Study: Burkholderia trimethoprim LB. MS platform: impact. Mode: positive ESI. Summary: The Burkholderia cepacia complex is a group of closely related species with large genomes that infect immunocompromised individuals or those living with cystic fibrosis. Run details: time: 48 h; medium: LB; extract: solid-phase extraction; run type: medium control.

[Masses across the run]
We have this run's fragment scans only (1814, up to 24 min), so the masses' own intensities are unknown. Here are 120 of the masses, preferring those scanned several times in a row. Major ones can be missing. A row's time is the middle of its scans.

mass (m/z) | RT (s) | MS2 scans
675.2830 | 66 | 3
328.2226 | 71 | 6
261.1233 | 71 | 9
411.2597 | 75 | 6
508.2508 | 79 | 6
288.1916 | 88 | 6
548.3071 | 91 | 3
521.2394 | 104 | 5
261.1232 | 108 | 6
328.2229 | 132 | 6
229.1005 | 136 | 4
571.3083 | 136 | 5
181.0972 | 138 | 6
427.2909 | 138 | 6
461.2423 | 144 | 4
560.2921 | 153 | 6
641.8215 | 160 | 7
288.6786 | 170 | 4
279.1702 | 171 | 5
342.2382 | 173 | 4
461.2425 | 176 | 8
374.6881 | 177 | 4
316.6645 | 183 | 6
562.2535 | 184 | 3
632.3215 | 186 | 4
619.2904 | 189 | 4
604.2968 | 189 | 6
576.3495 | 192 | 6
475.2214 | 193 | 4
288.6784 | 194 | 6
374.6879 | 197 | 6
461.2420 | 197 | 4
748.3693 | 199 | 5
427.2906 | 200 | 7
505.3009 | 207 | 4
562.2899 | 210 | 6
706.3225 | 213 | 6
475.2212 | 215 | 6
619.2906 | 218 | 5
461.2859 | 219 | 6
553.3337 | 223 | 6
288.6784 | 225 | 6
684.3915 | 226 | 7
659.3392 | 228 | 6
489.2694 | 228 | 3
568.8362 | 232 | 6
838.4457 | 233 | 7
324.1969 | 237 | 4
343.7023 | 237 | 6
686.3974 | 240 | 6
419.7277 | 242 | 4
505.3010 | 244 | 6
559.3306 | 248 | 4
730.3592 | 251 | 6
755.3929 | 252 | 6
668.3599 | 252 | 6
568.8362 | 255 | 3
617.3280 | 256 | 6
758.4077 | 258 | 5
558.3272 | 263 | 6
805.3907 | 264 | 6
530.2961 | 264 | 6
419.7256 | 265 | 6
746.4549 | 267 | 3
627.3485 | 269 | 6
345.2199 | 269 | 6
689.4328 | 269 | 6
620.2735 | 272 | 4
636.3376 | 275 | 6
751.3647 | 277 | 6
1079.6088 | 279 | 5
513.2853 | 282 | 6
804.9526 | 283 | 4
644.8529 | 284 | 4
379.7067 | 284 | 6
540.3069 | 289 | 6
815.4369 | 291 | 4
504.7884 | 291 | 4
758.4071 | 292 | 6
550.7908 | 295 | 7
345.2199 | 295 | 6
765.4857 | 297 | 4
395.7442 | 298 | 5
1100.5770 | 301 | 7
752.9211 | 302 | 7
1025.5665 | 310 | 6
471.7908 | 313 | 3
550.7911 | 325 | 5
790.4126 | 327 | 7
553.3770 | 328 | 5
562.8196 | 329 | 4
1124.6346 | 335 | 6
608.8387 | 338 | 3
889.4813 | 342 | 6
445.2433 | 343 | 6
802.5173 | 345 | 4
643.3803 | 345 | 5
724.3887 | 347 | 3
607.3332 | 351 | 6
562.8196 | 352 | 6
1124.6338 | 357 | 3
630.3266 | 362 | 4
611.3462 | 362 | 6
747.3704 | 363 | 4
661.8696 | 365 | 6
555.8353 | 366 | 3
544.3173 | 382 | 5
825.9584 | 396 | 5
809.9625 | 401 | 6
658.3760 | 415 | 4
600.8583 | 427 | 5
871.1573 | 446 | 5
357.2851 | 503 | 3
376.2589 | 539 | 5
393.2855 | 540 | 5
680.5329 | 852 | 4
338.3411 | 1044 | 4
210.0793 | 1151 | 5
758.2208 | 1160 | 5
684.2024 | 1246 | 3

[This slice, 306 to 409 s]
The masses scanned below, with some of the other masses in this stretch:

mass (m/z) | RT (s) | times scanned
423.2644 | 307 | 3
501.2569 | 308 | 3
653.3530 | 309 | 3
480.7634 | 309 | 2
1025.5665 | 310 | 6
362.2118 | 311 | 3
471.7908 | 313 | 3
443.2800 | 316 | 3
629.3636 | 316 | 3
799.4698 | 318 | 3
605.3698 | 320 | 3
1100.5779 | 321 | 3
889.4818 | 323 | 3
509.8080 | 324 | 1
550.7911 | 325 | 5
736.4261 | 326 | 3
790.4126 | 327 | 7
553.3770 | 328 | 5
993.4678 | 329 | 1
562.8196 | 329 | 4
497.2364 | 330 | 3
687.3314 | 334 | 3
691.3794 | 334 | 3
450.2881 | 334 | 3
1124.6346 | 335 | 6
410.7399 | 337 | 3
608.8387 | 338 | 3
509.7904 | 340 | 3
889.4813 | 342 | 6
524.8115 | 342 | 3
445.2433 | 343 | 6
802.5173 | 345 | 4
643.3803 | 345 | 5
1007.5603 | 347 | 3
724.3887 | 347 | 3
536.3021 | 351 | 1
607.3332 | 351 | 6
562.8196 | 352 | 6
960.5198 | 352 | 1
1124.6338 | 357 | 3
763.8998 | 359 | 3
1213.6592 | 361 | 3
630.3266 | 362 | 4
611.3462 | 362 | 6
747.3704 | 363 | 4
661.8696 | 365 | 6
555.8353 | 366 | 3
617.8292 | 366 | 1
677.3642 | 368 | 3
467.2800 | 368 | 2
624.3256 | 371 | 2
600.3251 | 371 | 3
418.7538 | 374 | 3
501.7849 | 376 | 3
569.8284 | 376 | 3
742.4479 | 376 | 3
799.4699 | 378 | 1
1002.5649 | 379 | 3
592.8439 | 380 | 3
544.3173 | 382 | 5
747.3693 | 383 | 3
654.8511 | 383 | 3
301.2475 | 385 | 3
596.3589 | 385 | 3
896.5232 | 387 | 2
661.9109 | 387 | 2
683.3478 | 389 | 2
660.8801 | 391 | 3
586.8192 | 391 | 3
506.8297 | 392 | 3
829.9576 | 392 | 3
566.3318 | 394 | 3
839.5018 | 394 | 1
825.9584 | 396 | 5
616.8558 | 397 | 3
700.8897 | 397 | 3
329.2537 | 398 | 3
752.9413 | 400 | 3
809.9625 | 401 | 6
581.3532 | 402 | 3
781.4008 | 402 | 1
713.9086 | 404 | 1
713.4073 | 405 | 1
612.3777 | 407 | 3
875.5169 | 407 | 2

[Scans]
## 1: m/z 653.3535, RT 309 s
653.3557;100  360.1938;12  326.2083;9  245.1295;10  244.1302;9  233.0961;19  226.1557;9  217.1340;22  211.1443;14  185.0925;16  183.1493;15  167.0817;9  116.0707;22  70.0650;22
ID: By mass alone: 116.0707 C5H10NO2+, 70.0650 C4H8N+. Often a marker: 70.0650 (proline immonium); isomers are possible.

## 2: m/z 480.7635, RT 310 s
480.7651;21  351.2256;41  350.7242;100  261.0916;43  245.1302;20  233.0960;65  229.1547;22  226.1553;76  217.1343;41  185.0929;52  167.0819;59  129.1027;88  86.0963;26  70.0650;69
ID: By mass alone: 129.1027 C6H13N2O+, 86.0963 C5H12N+, 70.0650 C4H8N+. Often a marker: 86.0963 (leucine or isoleucine immonium), 70.0650 (proline immonium); isomers are possible.

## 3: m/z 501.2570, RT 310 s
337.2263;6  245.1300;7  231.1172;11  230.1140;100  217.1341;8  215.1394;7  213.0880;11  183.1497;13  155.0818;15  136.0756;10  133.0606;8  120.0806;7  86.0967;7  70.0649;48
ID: By mass alone: 136.0756 C8H10NO+, 86.0967 C5H12N+, 70.0649 C4H8N+. Often a marker: 70.0649 (proline immonium); isomers are possible.

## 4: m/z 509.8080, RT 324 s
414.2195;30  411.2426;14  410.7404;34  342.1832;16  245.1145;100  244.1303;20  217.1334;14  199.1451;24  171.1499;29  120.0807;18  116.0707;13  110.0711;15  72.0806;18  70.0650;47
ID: By mass alone: 171.1499 C9H19N2O+, 116.0707 C5H10NO2+, 110.0711 C5H8N3+, 72.0806 C4H10N+, 70.0650 C4H8N+. Often a marker: 110.0711 (histidine immonium), 70.0650 (proline immonium); isomers are possible.

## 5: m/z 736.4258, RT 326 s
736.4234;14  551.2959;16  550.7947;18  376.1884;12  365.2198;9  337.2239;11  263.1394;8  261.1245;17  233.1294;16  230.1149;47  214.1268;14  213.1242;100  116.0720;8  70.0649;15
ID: By mass alone: 70.0649 C4H8N+. Often a marker: 70.0649 (proline immonium); isomers are possible.

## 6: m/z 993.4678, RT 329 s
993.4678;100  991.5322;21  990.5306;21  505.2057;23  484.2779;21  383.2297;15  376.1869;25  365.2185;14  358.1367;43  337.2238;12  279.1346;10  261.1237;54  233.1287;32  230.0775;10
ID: Ion formula probably C47H65N10O14+. A better scan would help confirm this.
Annotated peaks:
993.4678 = precursor
337.2238 = C17H29N4O3+
261.1237 = C14H17N2O3+
233.1287 = C13H17N2O2+

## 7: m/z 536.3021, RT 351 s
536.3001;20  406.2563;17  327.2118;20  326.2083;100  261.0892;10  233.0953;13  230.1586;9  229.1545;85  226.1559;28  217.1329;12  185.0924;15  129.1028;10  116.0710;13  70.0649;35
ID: By mass alone: 129.1028 C6H13N2O+, 116.0710 C5H10NO2+, 70.0649 C4H8N+. Often a marker: 70.0649 (proline immonium); isomers are possible.

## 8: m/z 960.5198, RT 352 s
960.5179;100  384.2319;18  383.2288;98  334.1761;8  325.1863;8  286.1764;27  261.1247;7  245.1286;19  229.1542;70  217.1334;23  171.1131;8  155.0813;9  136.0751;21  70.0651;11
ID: Ion C49H70N9O11+, likely [M+H]+ of C49H69N9O11; structure open.
Annotated peaks:
960.5179 = precursor
245.1286 = C14H17N2O2+
229.1542 = C11H21N2O3+
217.1334 = C13H17N2O+
171.1131 = C8H15N2O2+
155.0813 = C7H11N2O2+
136.0751 = C8H10NO+
70.0651 = C4H8N+

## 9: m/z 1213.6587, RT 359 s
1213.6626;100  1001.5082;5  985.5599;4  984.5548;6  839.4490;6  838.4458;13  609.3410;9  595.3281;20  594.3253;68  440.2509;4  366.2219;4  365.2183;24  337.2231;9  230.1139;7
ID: Ion formula probably C61H89N12O14+.

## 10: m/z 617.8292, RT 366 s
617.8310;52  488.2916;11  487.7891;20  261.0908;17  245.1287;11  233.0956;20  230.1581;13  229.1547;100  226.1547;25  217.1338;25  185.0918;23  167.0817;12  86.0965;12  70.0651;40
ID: By mass alone: 86.0965 C5H12N+, 70.0651 C4H8N+. Often a marker: 70.0651 (proline immonium); isomers are possible.

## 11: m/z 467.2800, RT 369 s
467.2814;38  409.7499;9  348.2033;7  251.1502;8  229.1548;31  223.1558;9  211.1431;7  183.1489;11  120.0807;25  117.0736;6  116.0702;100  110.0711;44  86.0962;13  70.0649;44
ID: By mass alone: 116.0702 C5H10NO2+, 110.0711 C5H8N3+, 86.0962 C5H12N+, 70.0649 C4H8N+. Often a marker: 110.0711 (histidine immonium), 70.0649 (proline immonium); isomers are possible.

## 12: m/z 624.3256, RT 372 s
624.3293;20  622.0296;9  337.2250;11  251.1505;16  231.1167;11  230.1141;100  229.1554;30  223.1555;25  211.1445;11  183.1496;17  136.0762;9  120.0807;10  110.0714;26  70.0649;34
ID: By mass alone: 136.0762 C8H10NO+, 70.0649 C4H8N+. Often a marker: 70.0649 (proline immonium); isomers are possible.

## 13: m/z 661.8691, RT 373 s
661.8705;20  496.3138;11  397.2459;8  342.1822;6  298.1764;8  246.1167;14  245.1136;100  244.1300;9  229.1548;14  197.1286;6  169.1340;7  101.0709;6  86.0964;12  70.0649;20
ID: By mass alone: 169.1340 C9H17N2O+, 101.0709 C4H9N2O+, 86.0964 C5H12N+, 70.0649 C4H8N+. Often a marker: 70.0649 (proline immonium); isomers are possible.

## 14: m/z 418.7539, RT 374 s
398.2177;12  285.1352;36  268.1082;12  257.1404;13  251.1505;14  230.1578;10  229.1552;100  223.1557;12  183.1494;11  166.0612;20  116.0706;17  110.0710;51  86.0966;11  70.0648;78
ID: By mass alone: 116.0706 C5H10NO2+, 110.0710 C5H8N3+, 86.0966 C5H12N+, 70.0648 C4H8N+. Often a marker: 110.0710 (histidine immonium), 70.0648 (proline immonium); isomers are possible.

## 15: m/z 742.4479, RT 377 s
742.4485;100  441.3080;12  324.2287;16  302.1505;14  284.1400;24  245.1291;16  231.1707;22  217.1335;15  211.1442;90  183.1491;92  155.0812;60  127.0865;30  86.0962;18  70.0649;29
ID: [M+H]+ of C38H59N7O8; a weak lead is CCC(C)C(NC(=O)C(NC(=O)C1CCCN1C(=O)C(Cc1ccccc1)NC(=O)C1CCCN1C(=O)CN)C(C)CC)C(=O)NC(C(=O)O)C(C)C or something close to it.
Annotated peaks:
742.4485 = precursor
441.3080 = C22H41N4O5+
324.2287 = C17H30N3O3+
302.1505 = C16H20N3O3+
284.1400 = C16H18N3O2+
245.1291 = C14H17N2O2+
231.1707 = C11H23N2O3+
217.1335 = C13H17N2O+
211.1442 = C11H19N2O2+
155.0812 = C7H11N2O2+
127.0865 = C6H11N2O+
86.0962 = C5H12N+
70.0649 = C4H8N+
Possible structures for C38H59N7O8 [M+H]+ (probability):
CCC(C)C(NC(=O)C(NC(=O)C1CCCN1C(=O)C(Cc1ccccc1)NC(=O)C1CCCN1C(=O)CN)C(C)CC)C(=O)NC(C(=O)O)C(C)C: 0.36
CCC(C)C(NC(=O)C1CCCN1C(=O)C(Cc1ccccc1)NC(=O)C1CCCN1C(=O)CN)C(=O)NC(CC(C)C)C(=O)NC(C(=O)O)C(C)C: 0.12
something else: 0.52

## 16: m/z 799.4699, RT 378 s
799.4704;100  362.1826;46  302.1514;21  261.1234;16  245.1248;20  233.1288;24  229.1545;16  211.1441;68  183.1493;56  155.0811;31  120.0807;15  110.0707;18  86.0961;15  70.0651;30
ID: Ion formula probably C40H63N8O9+.
Annotated peaks:
799.4704 = precursor
261.1234 = C14H17N2O3+
233.1288 = C13H17N2O2+
229.1545 = C11H21N2O3+
211.1441 = C11H19N2O2+
155.0811 = C7H11N2O2+
110.0707 = C5H8N3+
86.0961 = C5H12N+
70.0651 = C4H8N+

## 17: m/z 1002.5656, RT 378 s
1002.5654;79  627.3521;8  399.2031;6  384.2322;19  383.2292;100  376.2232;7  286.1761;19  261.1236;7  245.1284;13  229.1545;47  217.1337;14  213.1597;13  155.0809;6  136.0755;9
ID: Ion formula probably C52H76N9O11+.
Annotated peaks:
1002.5654 = precursor
261.1236 = C14H17N2O3+
245.1284 = C14H17N2O2+
229.1545 = C11H21N2O3+
217.1337 = C13H17N2O+
213.1597 = C11H21N2O2+
155.0809 = C7H11N2O2+
136.0755 = C8H10NO+

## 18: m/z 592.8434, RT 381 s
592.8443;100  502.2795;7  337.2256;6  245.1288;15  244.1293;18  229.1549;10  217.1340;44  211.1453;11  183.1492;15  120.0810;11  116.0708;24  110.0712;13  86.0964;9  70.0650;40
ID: By mass alone: 116.0708 C5H10NO2+, 110.0712 C5H8N3+, 86.0964 C5H12N+, 70.0650 C4H8N+. Often a marker: 110.0712 (histidine immonium), 86.0964 (leucine or isoleucine immonium), 70.0650 (proline immonium); isomers are possible.

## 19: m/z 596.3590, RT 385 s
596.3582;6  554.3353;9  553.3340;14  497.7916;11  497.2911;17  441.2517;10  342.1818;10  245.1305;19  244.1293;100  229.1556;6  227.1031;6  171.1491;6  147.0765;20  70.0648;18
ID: By mass alone: 147.0765 C5H11N2O3+, 70.0648 C4H8N+. Often a marker: 70.0648 (proline immonium); isomers are possible.

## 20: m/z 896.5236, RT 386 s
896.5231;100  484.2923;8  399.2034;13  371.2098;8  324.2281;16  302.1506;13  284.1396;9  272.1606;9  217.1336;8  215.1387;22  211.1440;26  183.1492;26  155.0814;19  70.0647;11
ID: By mass alone: 155.0814 C7H11N2O2+, 70.0647 C4H8N+. Often a marker: 70.0647 (proline immonium); isomers are possible.

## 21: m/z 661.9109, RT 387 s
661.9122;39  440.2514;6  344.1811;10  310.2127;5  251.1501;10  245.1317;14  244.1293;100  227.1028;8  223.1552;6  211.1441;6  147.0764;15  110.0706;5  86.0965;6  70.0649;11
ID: By mass alone: 147.0764 C5H11N2O3+, 86.0965 C5H12N+, 70.0649 C4H8N+.

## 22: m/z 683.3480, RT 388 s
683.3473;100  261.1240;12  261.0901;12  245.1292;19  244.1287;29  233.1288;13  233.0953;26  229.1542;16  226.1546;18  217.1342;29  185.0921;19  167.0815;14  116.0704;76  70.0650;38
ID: By mass alone: 167.0815 C8H11N2O2+, 116.0704 C5H10NO2+, 70.0650 C4H8N+. Often a marker: 70.0650 (proline immonium); isomers are possible.

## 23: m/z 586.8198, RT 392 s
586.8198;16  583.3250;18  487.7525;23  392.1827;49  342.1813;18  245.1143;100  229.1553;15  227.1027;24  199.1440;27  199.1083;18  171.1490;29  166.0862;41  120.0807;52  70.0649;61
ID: By mass alone: 70.0649 C4H8N+. Often a marker: 70.0649 (proline immonium); isomers are possible.

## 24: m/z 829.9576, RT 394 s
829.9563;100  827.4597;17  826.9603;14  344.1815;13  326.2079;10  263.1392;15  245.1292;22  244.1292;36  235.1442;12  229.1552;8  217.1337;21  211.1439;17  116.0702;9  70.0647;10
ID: By mass alone: 116.0702 C5H10NO2+, 70.0647 C4H8N+. Often a marker: 70.0647 (proline immonium); isomers are possible.

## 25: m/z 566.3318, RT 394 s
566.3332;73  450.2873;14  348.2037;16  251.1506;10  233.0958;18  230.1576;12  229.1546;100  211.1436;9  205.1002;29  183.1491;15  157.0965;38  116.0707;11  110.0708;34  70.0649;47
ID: By mass alone: 116.0707 C5H10NO2+, 110.0708 C5H8N3+, 70.0649 C4H8N+. Often a marker: 110.0708 (histidine immonium), 70.0649 (proline immonium); isomers are possible.

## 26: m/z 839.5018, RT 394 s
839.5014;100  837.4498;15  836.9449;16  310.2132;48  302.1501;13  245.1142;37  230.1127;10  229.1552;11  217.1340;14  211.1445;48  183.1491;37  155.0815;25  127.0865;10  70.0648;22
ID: Ion C43H67N8O9+, likely [M+H]+ of C43H66N8O9; structure open.
Annotated peaks:
839.5014 = precursor
310.2132 = C16H28N3O3+
302.1501 = C16H20N3O3+
230.1127 = C9H16N3O4+
229.1552 = C11H21N2O3+
217.1340 = C13H17N2O+
211.1445 = C11H19N2O2+
155.0815 = C7H11N2O2+
127.0865 = C6H11N2O+
70.0648 = C4H8N+

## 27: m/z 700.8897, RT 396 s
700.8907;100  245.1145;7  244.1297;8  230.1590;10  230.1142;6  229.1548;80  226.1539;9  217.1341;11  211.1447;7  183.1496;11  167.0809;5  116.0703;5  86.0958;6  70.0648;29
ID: By mass alone: 116.0703 C5H10NO2+, 86.0958 C5H12N+, 70.0648 C4H8N+. Often a marker: 70.0648 (proline immonium); isomers are possible.

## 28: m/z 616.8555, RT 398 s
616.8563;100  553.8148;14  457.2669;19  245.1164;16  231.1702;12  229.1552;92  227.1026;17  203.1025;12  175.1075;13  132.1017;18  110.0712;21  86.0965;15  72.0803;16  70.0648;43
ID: By mass alone: 110.0712 C5H8N3+, 86.0965 C5H12N+, 72.0803 C4H10N+, 70.0648 C4H8N+. Often a marker: 110.0712 (histidine immonium), 86.0965 (leucine or isoleucine immonium), 70.0648 (proline immonium); isomers are possible.

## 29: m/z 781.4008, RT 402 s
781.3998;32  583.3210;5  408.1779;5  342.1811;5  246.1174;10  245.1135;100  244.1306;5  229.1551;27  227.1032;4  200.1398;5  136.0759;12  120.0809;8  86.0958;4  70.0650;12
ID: By mass alone: 136.0759 C8H10NO+, 70.0650 C4H8N+.

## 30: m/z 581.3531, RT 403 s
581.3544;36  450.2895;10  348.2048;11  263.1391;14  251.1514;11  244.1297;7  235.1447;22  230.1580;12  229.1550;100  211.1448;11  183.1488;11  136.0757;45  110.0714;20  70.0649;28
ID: Formula candidates: C29H49N4O8+ 0.10. By mass alone: 136.0757 C8H10NO+, 70.0649 C4H8N+. Often a marker: 136.0757 (tyrosine immonium), 70.0649 (proline immonium); isomers are possible.

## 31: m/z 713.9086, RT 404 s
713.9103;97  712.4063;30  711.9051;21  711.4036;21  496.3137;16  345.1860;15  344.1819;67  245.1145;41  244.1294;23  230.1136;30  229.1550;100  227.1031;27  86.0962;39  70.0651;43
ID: By mass alone: 86.0962 C5H12N+, 70.0651 C4H8N+. Often a marker: 86.0962 (leucine or isoleucine immonium), 70.0651 (proline immonium); isomers are possible.

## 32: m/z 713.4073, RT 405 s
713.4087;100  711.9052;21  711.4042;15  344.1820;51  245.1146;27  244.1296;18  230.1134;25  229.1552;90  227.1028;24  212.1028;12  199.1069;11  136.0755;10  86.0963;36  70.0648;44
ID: By mass alone: 86.0963 C5H12N+, 70.0648 C4H8N+. Often a marker: 86.0963 (leucine or isoleucine immonium), 70.0648 (proline immonium); isomers are possible.

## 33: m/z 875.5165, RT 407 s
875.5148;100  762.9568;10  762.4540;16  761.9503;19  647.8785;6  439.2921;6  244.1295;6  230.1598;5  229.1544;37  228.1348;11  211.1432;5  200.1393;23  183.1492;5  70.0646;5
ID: By mass alone: 70.0646 C4H8N+.

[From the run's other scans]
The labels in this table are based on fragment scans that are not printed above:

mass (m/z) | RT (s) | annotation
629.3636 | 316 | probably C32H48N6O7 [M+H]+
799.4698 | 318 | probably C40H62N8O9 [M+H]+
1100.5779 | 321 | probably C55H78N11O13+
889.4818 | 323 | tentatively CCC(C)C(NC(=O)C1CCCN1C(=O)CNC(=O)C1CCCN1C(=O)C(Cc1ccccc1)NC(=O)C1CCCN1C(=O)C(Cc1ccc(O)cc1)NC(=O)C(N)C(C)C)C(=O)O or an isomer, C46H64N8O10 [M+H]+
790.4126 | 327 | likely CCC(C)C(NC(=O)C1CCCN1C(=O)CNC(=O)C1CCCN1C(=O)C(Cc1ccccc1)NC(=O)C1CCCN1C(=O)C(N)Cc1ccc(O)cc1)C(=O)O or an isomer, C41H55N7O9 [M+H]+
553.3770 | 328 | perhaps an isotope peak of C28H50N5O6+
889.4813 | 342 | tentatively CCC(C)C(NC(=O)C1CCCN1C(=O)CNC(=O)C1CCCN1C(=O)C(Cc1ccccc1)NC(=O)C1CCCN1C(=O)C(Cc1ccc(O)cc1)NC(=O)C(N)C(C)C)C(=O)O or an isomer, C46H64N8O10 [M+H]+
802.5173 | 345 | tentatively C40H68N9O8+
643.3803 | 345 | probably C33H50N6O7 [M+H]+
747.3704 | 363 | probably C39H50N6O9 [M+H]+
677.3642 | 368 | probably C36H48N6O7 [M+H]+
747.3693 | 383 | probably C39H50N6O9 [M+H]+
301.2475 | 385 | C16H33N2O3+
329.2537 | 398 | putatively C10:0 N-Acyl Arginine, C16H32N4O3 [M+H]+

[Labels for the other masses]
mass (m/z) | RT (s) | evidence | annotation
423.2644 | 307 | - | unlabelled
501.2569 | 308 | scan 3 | unlabelled
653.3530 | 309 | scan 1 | unlabelled
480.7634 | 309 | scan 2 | unlabelled
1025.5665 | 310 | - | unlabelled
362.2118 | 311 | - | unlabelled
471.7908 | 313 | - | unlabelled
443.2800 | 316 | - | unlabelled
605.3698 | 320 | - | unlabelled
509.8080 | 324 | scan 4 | unlabelled
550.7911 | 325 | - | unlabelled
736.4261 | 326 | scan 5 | unlabelled
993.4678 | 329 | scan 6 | tentatively C47H65N10O14+
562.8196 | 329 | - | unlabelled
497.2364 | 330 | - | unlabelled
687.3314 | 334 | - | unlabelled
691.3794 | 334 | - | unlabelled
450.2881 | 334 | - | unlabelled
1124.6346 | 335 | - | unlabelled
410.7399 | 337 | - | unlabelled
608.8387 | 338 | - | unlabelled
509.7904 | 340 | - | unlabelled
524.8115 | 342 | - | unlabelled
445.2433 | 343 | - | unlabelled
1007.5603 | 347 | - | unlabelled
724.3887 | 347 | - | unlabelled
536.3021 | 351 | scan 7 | unlabelled
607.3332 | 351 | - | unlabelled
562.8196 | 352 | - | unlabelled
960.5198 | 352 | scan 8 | probably C49H69N9O11 [M+H]+
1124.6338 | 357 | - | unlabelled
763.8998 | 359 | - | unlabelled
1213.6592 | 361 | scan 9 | tentatively C61H89N12O14+
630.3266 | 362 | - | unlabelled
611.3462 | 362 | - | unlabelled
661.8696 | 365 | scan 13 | unlabelled
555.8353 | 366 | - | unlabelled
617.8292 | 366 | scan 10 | unlabelled
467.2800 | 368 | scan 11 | unlabelled
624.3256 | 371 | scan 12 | unlabelled
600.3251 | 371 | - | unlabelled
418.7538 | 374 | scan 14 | unlabelled
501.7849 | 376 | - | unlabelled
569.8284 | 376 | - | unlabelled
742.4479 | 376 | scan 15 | tentatively CCC(C)C(NC(=O)C(NC(=O)C1CCCN1C(=O)C(Cc1ccccc1)NC(=O)C1CCCN1C(=O)CN)C(C)CC)C(=O)NC(C(=O)O)C(C)C or an isomer, C38H59N7O8 [M+H]+
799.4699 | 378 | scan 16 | tentatively C40H63N8O9+
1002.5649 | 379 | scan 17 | tentatively C52H76N9O11+
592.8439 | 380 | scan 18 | unlabelled
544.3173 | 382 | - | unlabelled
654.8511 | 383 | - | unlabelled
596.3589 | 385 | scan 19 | unlabelled
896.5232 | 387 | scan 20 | unlabelled
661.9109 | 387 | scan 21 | unlabelled
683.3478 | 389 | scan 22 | unlabelled
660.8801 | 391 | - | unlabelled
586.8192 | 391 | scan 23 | unlabelled
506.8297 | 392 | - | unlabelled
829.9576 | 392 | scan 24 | unlabelled
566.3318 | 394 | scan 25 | unlabelled
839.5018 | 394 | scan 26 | probably C43H66N8O9 [M+H]+
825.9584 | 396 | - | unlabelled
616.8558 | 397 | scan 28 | unlabelled
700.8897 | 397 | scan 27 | unlabelled
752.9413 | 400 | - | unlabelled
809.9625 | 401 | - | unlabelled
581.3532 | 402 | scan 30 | unlabelled
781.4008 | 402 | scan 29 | unlabelled
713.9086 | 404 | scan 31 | unlabelled
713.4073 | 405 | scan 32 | unlabelled
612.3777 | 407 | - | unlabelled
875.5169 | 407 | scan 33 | unlabelled